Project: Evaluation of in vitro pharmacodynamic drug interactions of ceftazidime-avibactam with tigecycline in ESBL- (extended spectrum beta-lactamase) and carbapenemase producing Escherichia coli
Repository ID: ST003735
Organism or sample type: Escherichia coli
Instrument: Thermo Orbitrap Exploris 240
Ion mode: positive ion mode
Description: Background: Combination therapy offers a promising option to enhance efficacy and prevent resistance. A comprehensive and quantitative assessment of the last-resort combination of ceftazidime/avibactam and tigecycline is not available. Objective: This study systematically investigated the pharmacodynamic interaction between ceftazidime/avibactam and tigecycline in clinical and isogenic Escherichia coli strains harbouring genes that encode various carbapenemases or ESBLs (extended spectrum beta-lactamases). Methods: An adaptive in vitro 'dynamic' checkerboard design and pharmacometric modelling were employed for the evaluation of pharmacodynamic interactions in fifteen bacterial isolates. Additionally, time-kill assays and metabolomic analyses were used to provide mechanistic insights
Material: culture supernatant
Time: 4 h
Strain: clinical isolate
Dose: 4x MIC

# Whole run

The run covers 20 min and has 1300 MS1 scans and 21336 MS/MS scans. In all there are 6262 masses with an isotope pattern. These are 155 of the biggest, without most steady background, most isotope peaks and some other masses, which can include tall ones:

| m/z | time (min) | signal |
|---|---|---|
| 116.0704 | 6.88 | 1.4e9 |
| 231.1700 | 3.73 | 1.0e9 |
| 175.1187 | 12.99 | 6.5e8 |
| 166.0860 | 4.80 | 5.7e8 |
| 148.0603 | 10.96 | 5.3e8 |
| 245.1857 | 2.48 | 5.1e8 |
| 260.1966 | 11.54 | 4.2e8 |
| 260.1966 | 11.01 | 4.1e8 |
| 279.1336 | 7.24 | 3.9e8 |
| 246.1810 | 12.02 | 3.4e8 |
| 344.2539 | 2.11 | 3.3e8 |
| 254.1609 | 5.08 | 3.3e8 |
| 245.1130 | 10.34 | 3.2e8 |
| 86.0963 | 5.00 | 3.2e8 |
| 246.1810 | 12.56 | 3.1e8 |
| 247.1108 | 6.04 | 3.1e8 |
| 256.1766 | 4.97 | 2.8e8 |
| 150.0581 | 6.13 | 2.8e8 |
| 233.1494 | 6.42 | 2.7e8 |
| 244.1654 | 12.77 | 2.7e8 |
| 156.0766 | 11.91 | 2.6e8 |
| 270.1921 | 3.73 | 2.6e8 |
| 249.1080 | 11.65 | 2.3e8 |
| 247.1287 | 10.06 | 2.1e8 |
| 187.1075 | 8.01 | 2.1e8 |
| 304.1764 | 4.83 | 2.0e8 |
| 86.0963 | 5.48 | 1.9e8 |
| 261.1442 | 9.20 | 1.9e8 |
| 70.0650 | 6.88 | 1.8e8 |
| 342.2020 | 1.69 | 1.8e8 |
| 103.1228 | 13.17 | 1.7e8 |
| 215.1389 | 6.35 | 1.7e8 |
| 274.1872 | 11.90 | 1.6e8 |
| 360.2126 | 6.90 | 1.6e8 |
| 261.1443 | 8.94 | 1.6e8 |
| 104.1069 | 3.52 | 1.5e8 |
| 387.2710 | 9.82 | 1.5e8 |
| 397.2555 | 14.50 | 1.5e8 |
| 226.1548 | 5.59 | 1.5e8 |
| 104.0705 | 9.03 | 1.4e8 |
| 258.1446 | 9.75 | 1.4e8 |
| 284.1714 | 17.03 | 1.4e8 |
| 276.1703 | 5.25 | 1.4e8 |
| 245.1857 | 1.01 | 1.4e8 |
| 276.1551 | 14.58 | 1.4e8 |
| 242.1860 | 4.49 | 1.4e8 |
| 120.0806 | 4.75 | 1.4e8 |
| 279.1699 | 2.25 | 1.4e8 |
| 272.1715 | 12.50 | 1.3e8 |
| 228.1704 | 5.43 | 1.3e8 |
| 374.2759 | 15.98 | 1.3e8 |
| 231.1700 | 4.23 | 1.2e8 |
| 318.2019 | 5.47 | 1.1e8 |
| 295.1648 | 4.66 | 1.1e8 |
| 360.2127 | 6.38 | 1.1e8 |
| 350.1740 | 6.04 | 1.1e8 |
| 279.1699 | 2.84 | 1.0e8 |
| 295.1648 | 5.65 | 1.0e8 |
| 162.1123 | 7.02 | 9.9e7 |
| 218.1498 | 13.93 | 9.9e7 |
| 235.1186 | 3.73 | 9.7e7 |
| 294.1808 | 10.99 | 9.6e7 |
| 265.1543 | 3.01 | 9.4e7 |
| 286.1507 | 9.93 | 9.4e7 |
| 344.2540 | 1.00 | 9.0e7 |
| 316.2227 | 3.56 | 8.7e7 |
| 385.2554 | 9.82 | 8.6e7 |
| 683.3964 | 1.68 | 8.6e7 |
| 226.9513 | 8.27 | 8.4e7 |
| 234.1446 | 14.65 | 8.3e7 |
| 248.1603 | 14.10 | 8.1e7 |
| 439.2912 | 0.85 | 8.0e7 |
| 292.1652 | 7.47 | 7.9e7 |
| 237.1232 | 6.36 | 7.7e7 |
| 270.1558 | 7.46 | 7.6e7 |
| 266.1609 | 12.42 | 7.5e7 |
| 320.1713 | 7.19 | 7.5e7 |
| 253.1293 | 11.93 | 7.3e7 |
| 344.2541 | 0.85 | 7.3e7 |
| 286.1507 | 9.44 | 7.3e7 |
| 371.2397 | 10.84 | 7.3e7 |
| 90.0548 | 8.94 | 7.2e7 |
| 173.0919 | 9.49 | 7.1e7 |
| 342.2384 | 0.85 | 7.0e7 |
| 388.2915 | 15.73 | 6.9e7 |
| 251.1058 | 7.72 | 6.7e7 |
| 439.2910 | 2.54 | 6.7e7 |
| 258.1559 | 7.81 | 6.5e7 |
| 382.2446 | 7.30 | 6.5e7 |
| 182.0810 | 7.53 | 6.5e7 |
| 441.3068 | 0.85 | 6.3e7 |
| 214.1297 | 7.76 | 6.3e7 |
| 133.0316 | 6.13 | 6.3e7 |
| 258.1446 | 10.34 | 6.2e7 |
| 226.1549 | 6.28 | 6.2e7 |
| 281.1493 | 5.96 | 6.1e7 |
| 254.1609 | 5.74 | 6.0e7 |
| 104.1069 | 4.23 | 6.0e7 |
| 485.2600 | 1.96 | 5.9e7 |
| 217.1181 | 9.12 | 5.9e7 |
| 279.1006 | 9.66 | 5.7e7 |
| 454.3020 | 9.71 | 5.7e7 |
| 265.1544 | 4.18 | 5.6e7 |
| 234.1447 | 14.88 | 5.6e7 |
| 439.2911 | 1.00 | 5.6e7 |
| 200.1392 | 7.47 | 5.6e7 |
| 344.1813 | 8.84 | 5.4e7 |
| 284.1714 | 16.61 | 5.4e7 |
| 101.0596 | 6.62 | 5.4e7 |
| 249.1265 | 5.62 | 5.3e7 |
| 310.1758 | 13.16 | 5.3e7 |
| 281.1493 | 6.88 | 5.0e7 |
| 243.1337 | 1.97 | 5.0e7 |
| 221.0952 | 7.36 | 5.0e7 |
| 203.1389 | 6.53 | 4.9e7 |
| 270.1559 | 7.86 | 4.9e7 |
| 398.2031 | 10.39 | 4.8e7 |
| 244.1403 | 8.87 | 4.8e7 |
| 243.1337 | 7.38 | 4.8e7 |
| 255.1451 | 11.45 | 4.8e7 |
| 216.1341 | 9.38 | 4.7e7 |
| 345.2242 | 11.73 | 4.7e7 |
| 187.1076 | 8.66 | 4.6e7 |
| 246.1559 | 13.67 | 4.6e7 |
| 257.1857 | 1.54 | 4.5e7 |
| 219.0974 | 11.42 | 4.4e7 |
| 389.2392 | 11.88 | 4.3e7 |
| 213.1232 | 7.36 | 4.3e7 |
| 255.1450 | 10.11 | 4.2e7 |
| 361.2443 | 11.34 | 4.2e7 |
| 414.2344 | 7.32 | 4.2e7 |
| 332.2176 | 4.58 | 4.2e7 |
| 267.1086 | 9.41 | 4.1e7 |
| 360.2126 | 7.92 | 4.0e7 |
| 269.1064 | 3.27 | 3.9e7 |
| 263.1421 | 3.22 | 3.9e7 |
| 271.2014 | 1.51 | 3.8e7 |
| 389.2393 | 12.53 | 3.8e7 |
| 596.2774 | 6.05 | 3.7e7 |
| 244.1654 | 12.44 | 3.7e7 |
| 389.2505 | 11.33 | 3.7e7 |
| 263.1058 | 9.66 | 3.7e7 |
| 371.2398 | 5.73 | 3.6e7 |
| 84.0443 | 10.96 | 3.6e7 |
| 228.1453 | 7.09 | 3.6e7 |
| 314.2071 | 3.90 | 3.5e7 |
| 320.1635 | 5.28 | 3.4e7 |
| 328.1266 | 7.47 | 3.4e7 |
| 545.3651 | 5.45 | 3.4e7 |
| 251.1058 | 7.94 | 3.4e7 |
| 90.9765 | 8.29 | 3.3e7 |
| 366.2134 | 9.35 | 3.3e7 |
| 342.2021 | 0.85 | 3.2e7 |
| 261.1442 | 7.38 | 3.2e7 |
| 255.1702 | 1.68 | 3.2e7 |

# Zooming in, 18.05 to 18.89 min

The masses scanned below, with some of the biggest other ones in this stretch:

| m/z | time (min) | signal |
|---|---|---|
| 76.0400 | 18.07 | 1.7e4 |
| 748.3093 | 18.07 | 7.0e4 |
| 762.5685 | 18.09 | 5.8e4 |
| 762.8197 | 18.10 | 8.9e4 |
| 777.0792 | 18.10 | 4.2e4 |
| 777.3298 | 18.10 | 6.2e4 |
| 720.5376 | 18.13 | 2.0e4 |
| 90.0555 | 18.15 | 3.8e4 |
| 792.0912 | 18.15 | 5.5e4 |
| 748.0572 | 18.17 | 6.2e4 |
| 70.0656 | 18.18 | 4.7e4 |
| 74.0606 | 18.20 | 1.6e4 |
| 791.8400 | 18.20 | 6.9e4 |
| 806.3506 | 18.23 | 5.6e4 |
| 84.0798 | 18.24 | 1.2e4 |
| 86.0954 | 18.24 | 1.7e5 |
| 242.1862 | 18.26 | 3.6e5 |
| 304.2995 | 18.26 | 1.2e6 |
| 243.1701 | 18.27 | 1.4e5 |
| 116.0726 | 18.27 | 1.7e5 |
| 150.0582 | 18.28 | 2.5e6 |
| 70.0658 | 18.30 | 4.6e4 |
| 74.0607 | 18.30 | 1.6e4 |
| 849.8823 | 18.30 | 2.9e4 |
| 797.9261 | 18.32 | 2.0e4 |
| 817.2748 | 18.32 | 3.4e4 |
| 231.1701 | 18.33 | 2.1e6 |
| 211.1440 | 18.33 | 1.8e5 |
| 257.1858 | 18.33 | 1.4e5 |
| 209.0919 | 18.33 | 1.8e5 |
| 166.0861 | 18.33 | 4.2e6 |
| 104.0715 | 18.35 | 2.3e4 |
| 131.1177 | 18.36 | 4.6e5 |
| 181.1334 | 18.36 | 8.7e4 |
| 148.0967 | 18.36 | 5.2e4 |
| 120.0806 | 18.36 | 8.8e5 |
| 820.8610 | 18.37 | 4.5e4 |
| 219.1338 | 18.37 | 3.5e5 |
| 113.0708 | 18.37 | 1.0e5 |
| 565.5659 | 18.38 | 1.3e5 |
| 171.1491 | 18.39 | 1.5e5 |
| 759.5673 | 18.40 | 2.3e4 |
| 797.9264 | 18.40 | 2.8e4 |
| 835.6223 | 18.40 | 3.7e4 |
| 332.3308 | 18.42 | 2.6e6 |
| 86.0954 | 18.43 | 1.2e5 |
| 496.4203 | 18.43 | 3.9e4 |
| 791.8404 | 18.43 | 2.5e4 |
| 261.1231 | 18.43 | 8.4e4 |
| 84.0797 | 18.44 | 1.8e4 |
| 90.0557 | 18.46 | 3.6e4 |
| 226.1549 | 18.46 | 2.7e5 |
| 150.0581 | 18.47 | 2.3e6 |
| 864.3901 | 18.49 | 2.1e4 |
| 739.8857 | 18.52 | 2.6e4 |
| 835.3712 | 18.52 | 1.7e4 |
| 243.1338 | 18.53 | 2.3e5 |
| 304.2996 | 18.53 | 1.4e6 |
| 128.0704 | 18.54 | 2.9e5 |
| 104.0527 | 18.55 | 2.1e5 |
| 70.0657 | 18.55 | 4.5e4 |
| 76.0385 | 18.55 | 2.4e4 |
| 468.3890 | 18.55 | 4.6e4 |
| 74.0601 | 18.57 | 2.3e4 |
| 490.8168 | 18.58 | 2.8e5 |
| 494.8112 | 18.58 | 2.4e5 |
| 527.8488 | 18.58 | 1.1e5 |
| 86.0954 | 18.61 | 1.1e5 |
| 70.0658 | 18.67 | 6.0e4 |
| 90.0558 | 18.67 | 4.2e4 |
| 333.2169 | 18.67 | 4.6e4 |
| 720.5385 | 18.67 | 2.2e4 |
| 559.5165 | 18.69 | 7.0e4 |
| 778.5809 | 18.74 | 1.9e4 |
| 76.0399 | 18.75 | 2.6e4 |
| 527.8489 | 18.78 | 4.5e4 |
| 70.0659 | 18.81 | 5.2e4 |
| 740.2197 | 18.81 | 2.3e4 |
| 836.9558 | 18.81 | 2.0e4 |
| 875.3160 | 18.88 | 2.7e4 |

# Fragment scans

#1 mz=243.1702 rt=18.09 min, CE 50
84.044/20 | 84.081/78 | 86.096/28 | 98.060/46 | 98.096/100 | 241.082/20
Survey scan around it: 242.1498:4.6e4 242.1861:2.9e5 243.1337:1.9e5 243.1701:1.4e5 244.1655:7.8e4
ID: The ion is C12H23N2O3+. Confidence 0.96.
Fragment ions:
98.096: C6H12N+
98.060: C5H8NO+
86.096: C5H12N+
84.081: C5H10N+
84.044: C4H6NO+

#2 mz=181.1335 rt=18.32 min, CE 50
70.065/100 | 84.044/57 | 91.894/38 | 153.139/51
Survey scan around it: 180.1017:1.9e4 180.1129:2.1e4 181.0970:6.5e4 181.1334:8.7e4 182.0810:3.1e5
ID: The ion is C10H17N2O+. Confidence 1.00.
Fragment ions:
153.139: C9H17N2+ loss of CO
84.044: C4H6NO+ loss of C6H11N
70.065: C4H8N+

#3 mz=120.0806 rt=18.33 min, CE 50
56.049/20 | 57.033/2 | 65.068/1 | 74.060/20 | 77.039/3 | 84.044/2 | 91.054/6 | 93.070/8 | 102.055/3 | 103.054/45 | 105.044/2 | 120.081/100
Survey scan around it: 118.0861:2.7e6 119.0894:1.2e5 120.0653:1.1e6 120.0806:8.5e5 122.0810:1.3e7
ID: The ion is C8H10N+. Possibly formed in the source. Confidence 1.00.
Fragment ions:
120.081: C8H10N+ (precursor)
103.054: C8H7+ loss of NH3
93.070: C7H9+ loss of HCN
91.054: C7H7+ loss of CH3N
77.039: C6H5+ loss of C2H5N
56.049: C3H6N+ loss of C5H4

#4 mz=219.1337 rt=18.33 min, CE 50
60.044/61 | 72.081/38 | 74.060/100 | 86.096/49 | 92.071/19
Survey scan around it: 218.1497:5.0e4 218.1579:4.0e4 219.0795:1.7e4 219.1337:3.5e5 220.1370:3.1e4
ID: The ion is C9H19N2O4+. Confidence 1.00.
Fragment ions:
92.071: C3H10NO2+
86.096: C5H12N+
74.060: C3H8NO+
72.081: C4H10N+
60.044: C2H6NO+

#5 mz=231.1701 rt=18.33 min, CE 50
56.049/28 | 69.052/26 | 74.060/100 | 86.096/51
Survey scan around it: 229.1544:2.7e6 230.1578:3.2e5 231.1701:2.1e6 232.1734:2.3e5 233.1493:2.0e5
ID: Likely formula C11H22N2O3 ([M+H]+, ion C11H23N2O3+). Confidence 0.95.
Fragment ions:
86.096: C5H12N+
74.060: C3H8NO+
56.049: C3H6N+

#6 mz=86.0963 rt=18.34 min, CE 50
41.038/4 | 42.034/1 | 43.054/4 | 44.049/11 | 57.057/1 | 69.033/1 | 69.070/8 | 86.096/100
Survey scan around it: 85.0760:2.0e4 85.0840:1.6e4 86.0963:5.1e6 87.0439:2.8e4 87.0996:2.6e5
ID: The ion is C5H12N+. Possibly formed in the source. Confidence 1.00.
Fragment ions:
86.096: C5H12N+ (precursor)
69.070: C5H9+ loss of NH3
44.049: C2H6N+ loss of C3H6
43.054: C3H7+ loss of C2H5N
42.034: C2H4N+ loss of C3H8
41.038: C3H5+ loss of C2H7N

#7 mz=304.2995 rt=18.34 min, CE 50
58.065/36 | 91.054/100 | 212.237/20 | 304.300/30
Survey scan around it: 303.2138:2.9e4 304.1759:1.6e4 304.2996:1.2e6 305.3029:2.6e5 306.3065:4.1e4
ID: Benzododecinium, CCCCCCCCCCCC[N+](C)(C)Cc1ccccc1 or a close isomer (C21H38N, [M]+). Confidence 0.97.
Fragment ions:
304.300: C21H38N+ (precursor)
212.237: C14H30N+ loss of C7H8
91.054: C7H7+
58.065: C3H8N+

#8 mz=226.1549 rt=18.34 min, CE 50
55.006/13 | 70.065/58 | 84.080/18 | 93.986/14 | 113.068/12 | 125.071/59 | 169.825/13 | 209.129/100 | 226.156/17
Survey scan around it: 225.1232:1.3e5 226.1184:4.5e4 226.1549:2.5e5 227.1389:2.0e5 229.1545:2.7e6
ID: Likely formula C11H19N3O2 ([M+H]+, ion C11H20N3O2+). Confidence 0.80. Class: Carboxylic acids and derivatives.
Fragment ions:
226.156: C11H20N3O2+ (precursor)
209.129: C11H17N2O2+ loss of NH3
125.071: C6H9N2O+
84.080: C5H10N+
70.065: C4H8N+

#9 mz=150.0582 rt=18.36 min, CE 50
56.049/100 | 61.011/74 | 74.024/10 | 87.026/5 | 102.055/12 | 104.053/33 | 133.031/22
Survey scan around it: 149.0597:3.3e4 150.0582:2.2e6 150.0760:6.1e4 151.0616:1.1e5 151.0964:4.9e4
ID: Putatively Methionine (C5H11NO2S, [M+H]+): CSCCC(N)C(=O)O.
Fragment ions:
133.031: C5H9O2S+ loss of NH3
104.053: C4H10NS+ loss of CH2O2
102.055: C4H8NO2+ loss of CH4S
87.026: C4H7S+ loss of CH5NO2
74.024: C2H4NO2+ loss of C3H8S
61.011: C2H5S+ loss of C3H7NO2
56.049: C3H6N+ loss of C2H6O2S

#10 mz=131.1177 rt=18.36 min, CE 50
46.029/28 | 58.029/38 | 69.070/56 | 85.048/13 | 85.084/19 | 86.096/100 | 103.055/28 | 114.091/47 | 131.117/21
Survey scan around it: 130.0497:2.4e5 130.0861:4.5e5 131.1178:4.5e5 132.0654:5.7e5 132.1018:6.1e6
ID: Likely formula C6H14N2O ([M+H]+, ion C6H15N2O+). Confidence 0.97.
Chance of each structure for C6H14N2O [M+H]+:
0.45 N-(5-aminopentyl)formamide, NCCCCCNC=O
0.55 something else
Fragment ions:
131.117: C6H15N2O+ (precursor)
114.091: C6H12NO+ loss of NH3
86.096: C5H12N+ loss of CH3NO
69.070: C5H9+ loss of CH6N2O
58.029: C2H4NO+ loss of C4H11N
46.029: CH4NO+ loss of C5H11N

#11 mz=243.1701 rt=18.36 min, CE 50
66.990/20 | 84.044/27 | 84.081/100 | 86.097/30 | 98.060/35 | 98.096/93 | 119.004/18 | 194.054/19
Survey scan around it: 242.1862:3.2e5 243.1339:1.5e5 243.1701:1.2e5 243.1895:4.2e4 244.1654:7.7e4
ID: The ion is C12H23N2O3+. Confidence 0.96.
Fragment ions:
98.096: C6H12N+
98.060: C5H8NO+
86.097: C5H12N+
84.081: C5H10N+
84.044: C4H6NO+

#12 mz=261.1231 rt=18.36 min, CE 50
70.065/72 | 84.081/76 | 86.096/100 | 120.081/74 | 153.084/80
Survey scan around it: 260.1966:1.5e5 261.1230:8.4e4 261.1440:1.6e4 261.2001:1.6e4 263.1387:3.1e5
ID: The ion is C14H17N2O3+. Confidence 0.93.
Fragment ions:
120.081: C8H10N+
86.096: C5H12N+
84.081: C5H10N+
70.065: C4H8N+

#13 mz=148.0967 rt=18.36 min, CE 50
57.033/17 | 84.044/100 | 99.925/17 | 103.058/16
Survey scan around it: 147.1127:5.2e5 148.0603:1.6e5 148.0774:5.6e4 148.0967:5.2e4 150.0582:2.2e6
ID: The ion is C6H14NO3+. Confidence 1.00.
Fragment ions:
84.044: C4H6NO+
57.033: C3H5O+ loss of C3H9NO2

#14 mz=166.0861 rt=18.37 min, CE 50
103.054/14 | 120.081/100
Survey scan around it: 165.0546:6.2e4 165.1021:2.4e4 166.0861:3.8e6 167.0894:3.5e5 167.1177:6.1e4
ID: Putatively Phenylalanine (C9H11NO2, [M+H]+): NC(Cc1ccccc1)C(=O)O.
Fragment ions:
120.081: C8H10N+ loss of CH2O2
103.054: C8H7+ loss of CH5NO2

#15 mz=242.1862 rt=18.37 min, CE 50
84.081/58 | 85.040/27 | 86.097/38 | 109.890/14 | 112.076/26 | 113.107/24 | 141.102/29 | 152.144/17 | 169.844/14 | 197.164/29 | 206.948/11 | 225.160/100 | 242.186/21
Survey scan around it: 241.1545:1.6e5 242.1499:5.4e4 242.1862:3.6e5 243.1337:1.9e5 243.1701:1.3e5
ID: Likely formula C12H23N3O2 ([M+H]+, ion C12H24N3O2+). Confidence 0.74.
Chance of each structure for C12H23N3O2 [M+H]+:
0.34 3-(4-aminobutyl)-6-(2-methylpropyl)piperazine-2,5-dione, CC(C)CC1NC(=O)C(CCCCN)NC1=O
0.12 3-(4-aminobutyl)-6-[(2S)-butan-2-yl]piperazine-2,5-dione, CCC(C)C1NC(=O)C(CCCCN)NC1=O (in silico)
0.54 something else
Fragment ions:
242.186: C12H24N3O2+ (precursor)
225.160: C12H21N2O2+ loss of NH3
197.164: C11H21N2O+ loss of CH3NO
152.144: C10H18N+ loss of C2H6N2O2
141.102: C7H13N2O+
113.107: C6H13N2+
112.076: C6H10NO+
86.097: C5H12N+
85.040: C3H5N2O+
84.081: C5H10N+

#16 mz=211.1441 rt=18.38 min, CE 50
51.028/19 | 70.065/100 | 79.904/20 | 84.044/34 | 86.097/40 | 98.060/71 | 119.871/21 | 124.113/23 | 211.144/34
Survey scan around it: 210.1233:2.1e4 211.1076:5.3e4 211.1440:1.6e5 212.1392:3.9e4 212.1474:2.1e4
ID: Likely formula C11H18N2O2 ([M+H]+, ion C11H19N2O2+). Confidence 1.00.
Fragment ions:
211.144: C11H19N2O2+ (precursor)
124.113: C8H14N+ loss of C3H5NO2
98.060: C5H8NO+
86.097: C5H12N+
84.044: C4H6NO+
70.065: C4H8N+

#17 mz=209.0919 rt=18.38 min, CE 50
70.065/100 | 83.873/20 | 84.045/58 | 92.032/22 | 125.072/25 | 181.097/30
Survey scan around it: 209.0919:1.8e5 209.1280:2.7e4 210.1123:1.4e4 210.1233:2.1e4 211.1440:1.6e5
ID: The ion is C10H13N2O3+. Confidence 1.00. Class: Carboxylic acids and derivatives.
Chance of each structure:
0.21 1,7-diazatricyclo[7.3.0.03,7]dodecane-2,6,8-trione, O=C1C2CCC(=O)N2C(=O)C2CCCN12 as [M+H]+
0.10 Cyclo(Pro-Glu), O=C(O)CCC1NC(=O)C2CCCN2C1=O as [M+H-H2O]+
0.06 PyroGlu-Pro, O=C1CCC(C(=O)N2CCCC2C(=O)O)N1 as [M+H-H2O]+
0.63 something else
Fragment ions:
181.097: C9H13N2O2+ loss of CO
125.072: C6H9N2O+ loss of C4H4O2
84.045: C4H6NO+
70.065: C4H8N+

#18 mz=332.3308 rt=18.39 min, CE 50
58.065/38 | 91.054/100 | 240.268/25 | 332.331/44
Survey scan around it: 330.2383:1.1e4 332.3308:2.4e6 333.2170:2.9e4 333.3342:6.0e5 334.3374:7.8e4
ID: Benzyl-dimethyl-tetradecylammonium, CCCCCCCCCCCCCC[N+](C)(C)Cc1ccccc1 or a close isomer (C23H42N, [M]+). Confidence 0.97. Class: Benzene and substituted derivatives.
Fragment ions:
332.331: C23H42N+ (precursor)
240.268: C16H34N+ loss of C7H8
91.054: C7H7+
58.065: C3H8N+

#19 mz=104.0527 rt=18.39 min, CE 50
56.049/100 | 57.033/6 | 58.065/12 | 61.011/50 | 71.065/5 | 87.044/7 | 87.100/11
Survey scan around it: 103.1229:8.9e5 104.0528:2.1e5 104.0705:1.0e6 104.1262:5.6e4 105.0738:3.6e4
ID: Likely formula C4H9NS ([M+H]+, ion C4H10NS+). Confidence 0.92.
Chance of each structure for C4H9NS [M+H]+:
0.17 CSCCC=N (in silico)
0.10 1-(methylsulfanylmethyl)aziridine, CSCN1CC1
0.05 N-(methylsulfanylmethyl)ethenamine, C=CNCSC
0.68 something else
Fragment ions:
61.011: C2H5S+ loss of C2H5N
58.065: C3H8N+ loss of CH2S
56.049: C3H6N+ loss of CH4S

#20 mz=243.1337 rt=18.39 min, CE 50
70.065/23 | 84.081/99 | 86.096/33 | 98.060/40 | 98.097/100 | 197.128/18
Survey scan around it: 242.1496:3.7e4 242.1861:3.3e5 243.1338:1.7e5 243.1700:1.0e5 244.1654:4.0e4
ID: The ion is C11H19N2O4+. Confidence 0.99.
Fragment ions:
197.128: C10H17N2O2+ loss of CH2O2
98.097: C6H12N+
98.060: C5H8NO+
86.096: C5H12N+
84.081: C5H10N+
70.065: C4H8N+

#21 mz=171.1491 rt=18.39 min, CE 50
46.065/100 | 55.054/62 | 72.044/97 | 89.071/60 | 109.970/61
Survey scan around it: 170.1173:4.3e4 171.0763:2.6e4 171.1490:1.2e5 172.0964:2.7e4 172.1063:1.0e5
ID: Likely formula C9H18N2O ([M+H]+, ion C9H19N2O+). Confidence 0.92.
Chance of each structure for C9H18N2O [M+H]+:
0.15 3-Cyclohexyl-1,1-dimethylurea, CN(C)C(=O)NC1CCCCC1
0.85 something else
Fragment ions:
89.071: C3H9N2O+ loss of C6H10
72.044: C3H6NO+ loss of C6H13N
55.054: C4H7+
46.065: C2H8N+

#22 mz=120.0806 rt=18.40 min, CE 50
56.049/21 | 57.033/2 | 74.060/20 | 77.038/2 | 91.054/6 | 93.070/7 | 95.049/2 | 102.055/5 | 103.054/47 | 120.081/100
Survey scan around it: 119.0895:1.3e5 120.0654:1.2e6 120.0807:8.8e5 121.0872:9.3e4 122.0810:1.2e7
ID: The ion is C8H10N+. Possibly formed in the source. Confidence 1.00.
Fragment ions:
120.081: C8H10N+ (precursor)
103.054: C8H7+ loss of NH3
93.070: C7H9+ loss of HCN
91.054: C7H7+ loss of CH3N
77.038: C6H5+ loss of C2H5N
56.049: C3H6N+ loss of C5H4

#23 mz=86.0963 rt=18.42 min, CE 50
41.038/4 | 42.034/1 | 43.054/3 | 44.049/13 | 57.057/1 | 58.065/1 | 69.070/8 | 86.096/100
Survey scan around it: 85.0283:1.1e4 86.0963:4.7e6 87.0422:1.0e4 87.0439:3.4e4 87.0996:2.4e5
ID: The ion is C5H12N+. Possibly formed in the source. Confidence 1.00.
Fragment ions:
86.096: C5H12N+ (precursor)
69.070: C5H9+ loss of NH3
58.065: C3H8N+ loss of C2H4
44.049: C2H6N+ loss of C3H6
43.054: C3H7+ loss of C2H5N
42.034: C2H4N+ loss of C3H8
41.038: C3H5+ loss of C2H7N

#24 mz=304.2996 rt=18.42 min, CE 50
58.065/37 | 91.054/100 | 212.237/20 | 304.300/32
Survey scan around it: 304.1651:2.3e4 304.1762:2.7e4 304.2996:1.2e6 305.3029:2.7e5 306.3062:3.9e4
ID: The ion is C21H38N+. Confidence 1.00. Class: Benzene and substituted derivatives.
Fragment ions:
304.300: C21H38N+ (precursor)
212.237: C14H30N+ loss of C7H8
91.054: C7H7+
58.065: C3H8N+

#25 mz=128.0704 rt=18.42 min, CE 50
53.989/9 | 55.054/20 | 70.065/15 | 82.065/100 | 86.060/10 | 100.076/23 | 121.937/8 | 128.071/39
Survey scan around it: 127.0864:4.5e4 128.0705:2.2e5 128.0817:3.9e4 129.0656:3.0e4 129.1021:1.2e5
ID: The ion is C6H10NO2+. Confidence 1.00.
Fragment ions:
128.071: C6H10NO2+ (precursor)
100.076: C5H10NO+ loss of CO
86.060: C4H8NO+ loss of C2H2O
82.065: C5H8N+ loss of CH2O2
70.065: C4H8N+ loss of C2H2O2
55.054: C4H7+ loss of C2H3NO2

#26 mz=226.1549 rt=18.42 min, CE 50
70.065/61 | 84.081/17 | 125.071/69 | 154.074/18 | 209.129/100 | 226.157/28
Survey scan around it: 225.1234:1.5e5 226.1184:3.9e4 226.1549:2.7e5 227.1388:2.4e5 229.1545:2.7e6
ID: Likely formula C11H19N3O2 ([M+H]+, ion C11H20N3O2+). Confidence 0.82.
Fragment ions:
226.157: C11H20N3O2+ (precursor)
209.129: C11H17N2O2+ loss of NH3
154.074: C7H10N2O2+•
125.071: C6H9N2O+
84.081: C5H10N+
70.065: C4H8N+

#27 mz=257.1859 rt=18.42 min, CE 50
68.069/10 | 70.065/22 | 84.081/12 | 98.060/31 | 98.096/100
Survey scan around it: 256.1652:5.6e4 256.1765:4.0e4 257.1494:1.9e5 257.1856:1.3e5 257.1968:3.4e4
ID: The ion is C13H25N2O3+. Confidence 0.97.
Fragment ions:
98.096: C6H12N+
98.060: C5H8NO+
84.081: C5H10N+
70.065: C4H8N+

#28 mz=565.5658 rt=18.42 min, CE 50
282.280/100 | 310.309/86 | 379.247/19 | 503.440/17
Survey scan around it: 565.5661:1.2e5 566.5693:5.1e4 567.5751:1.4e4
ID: The ion is C36H73N2O2+. Confidence 0.95.
Chance of each structure for C36H72N2O2 [M+H]+:
0.28 N-[2-(hexadecanoylamino)ethyl]octadecanamide, CCCCCCCCCCCCCCCCCC(=O)NCCNC(=O)CCCCCCCCCCCCCCC
0.04 N-[4-(hexadecanoylamino)butyl]hexadecanamide, CCCCCCCCCCCCCCCC(=O)NCCCCNC(=O)CCCCCCCCCCCCCCC
0.68 something else
Fragment ions:
310.309: C20H40NO+
282.280: C18H36NO+

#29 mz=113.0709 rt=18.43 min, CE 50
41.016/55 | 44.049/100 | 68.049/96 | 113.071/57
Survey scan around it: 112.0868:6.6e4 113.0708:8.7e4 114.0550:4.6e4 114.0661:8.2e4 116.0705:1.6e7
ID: The ion is C5H9N2O+. Confidence 0.97.
Fragment ions:
113.071: C5H9N2O+ (precursor)
68.049: C4H6N+ loss of CH3NO
44.049: C2H6N+ loss of C3H3NO

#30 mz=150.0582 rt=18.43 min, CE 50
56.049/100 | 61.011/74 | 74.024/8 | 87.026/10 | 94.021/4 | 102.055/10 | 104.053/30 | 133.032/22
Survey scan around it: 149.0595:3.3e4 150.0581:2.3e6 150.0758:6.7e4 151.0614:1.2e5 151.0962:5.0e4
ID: Level 2: Methionine | C5H11NO2S | [M+H]+ | CSCCC(N)C(=O)O.
Fragment ions:
133.032: C5H9O2S+ loss of NH3
104.053: C4H10NS+ loss of CH2O2
102.055: C4H8NO2+ loss of CH4S
87.026: C4H7S+ loss of CH5NO2
74.024: C2H4NO2+ loss of C3H8S
61.011: C2H5S+ loss of C3H7NO2
56.049: C3H6N+ loss of C2H6O2S

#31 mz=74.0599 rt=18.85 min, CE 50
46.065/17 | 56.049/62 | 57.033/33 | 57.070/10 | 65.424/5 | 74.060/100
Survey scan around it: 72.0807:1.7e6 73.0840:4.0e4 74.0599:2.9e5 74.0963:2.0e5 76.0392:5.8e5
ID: Likely formula C3H7NO ([M+H]+, ion C3H8NO+). Confidence 0.89.
Chance of each structure for C3H7NO [M+H]+:
0.39 Aminoacetone, CC(=O)CN
0.09 Propanamide, CCC(N)=O
0.03 2-aminoprop-2-en-1-ol, C=C(N)CO
0.49 something else
Fragment ions:
74.060: C3H8NO+ (precursor)
57.033: C3H5O+ loss of NH3
56.049: C3H6N+ loss of H2O
46.065: C2H8N+ loss of CO

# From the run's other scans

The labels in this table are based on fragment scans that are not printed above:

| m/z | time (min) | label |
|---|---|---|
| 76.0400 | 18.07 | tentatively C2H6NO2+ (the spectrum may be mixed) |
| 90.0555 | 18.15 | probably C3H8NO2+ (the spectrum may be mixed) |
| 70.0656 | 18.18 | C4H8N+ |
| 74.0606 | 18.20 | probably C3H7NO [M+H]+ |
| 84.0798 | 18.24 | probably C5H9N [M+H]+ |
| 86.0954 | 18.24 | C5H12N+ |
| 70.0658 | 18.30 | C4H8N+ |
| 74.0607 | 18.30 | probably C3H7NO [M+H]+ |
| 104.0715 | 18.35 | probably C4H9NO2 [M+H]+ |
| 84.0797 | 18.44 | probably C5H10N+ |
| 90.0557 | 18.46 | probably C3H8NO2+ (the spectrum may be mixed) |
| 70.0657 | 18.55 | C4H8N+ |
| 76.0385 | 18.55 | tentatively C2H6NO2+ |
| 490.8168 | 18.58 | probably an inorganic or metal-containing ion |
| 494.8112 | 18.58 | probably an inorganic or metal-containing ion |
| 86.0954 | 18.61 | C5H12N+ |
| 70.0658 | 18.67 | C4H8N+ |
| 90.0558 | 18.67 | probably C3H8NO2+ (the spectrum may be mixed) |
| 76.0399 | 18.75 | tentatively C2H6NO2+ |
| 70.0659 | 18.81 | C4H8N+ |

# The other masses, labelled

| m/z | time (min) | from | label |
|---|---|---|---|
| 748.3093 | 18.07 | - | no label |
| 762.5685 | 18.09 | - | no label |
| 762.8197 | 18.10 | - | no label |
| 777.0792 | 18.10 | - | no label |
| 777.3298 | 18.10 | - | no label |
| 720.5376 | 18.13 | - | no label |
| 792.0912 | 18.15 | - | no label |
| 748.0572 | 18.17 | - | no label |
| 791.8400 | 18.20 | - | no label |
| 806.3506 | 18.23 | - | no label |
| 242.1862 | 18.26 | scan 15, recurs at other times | probably C12H23N3O2 [M+H]+ (perhaps background, or a peak's tail) |
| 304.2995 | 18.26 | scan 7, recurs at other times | Benzododecinium or an isomer, C21H38N [M]+, usually a lab contaminant (perhaps background, or a peak's tail) |
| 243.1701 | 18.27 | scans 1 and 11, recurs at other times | C12H23N2O3+ (perhaps background, or a peak's tail) |
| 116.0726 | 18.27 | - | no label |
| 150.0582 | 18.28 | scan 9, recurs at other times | putatively Methionine, C5H11NO2S [M+H]+ (perhaps background, or a peak's tail) |
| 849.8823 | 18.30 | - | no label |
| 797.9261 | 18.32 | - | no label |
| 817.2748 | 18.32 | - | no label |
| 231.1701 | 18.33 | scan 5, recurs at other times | probably C11H22N2O3 [M+H]+ (perhaps background, or a peak's tail) |
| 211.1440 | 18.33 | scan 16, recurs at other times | probably C11H18N2O2 [M+H]+ (perhaps background, or a peak's tail) |
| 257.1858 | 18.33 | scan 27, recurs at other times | C13H25N2O3+ (perhaps background, or a peak's tail) |
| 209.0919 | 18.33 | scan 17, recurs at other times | C10H13N2O3+ (perhaps background, or a peak's tail) |
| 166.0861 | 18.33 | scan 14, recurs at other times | putatively Phenylalanine, C9H11NO2 [M+H]+ (perhaps background, or a peak's tail) |
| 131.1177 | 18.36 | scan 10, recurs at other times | probably C6H14N2O [M+H]+ (perhaps background, or a peak's tail) |
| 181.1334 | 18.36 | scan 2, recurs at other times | C10H17N2O+ (perhaps background, or a peak's tail) |
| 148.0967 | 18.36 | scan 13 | C6H14NO3+ |
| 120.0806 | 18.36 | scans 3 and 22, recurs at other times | C8H10N+ (perhaps background, or a peak's tail) |
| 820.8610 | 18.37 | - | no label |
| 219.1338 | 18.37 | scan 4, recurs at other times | C9H19N2O4+ (perhaps background, or a peak's tail) |
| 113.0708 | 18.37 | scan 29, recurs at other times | C5H9N2O+ (perhaps background, or a peak's tail) |
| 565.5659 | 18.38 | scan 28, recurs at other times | C36H73N2O2+ (perhaps background, or a peak's tail) |
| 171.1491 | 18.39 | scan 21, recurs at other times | probably C9H18N2O [M+H]+ (perhaps background, or a peak's tail) |
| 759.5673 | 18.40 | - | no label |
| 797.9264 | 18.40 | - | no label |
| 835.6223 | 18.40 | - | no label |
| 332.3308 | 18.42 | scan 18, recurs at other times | Benzyl-dimethyl-tetradecylammonium or an isomer, C23H42N [M]+, usually a lab contaminant (perhaps background, or a peak's tail) |
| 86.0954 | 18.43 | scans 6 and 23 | C5H12N+ |
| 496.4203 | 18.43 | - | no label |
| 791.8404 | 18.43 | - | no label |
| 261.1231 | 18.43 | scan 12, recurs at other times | C14H17N2O3+ (perhaps background, or a peak's tail) |
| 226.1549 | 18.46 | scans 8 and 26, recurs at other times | probably C11H19N3O2 [M+H]+ (perhaps background, or a peak's tail) |
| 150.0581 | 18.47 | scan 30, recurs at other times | putatively Methionine, C5H11NO2S [M+H]+ (perhaps background, or a peak's tail) |
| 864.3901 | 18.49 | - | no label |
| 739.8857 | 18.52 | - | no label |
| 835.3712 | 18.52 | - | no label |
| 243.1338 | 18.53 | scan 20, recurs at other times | C11H19N2O4+ (perhaps background, or a peak's tail) |
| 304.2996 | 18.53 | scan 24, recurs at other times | C21H38N+ (perhaps background, or a peak's tail) |
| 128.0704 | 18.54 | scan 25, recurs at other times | C6H10NO2+ (perhaps background, or a peak's tail) |
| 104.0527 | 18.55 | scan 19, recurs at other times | probably C4H9NS [M+H]+ (perhaps background, or a peak's tail) |
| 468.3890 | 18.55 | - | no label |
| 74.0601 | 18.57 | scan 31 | probably C3H7NO [M+H]+ |
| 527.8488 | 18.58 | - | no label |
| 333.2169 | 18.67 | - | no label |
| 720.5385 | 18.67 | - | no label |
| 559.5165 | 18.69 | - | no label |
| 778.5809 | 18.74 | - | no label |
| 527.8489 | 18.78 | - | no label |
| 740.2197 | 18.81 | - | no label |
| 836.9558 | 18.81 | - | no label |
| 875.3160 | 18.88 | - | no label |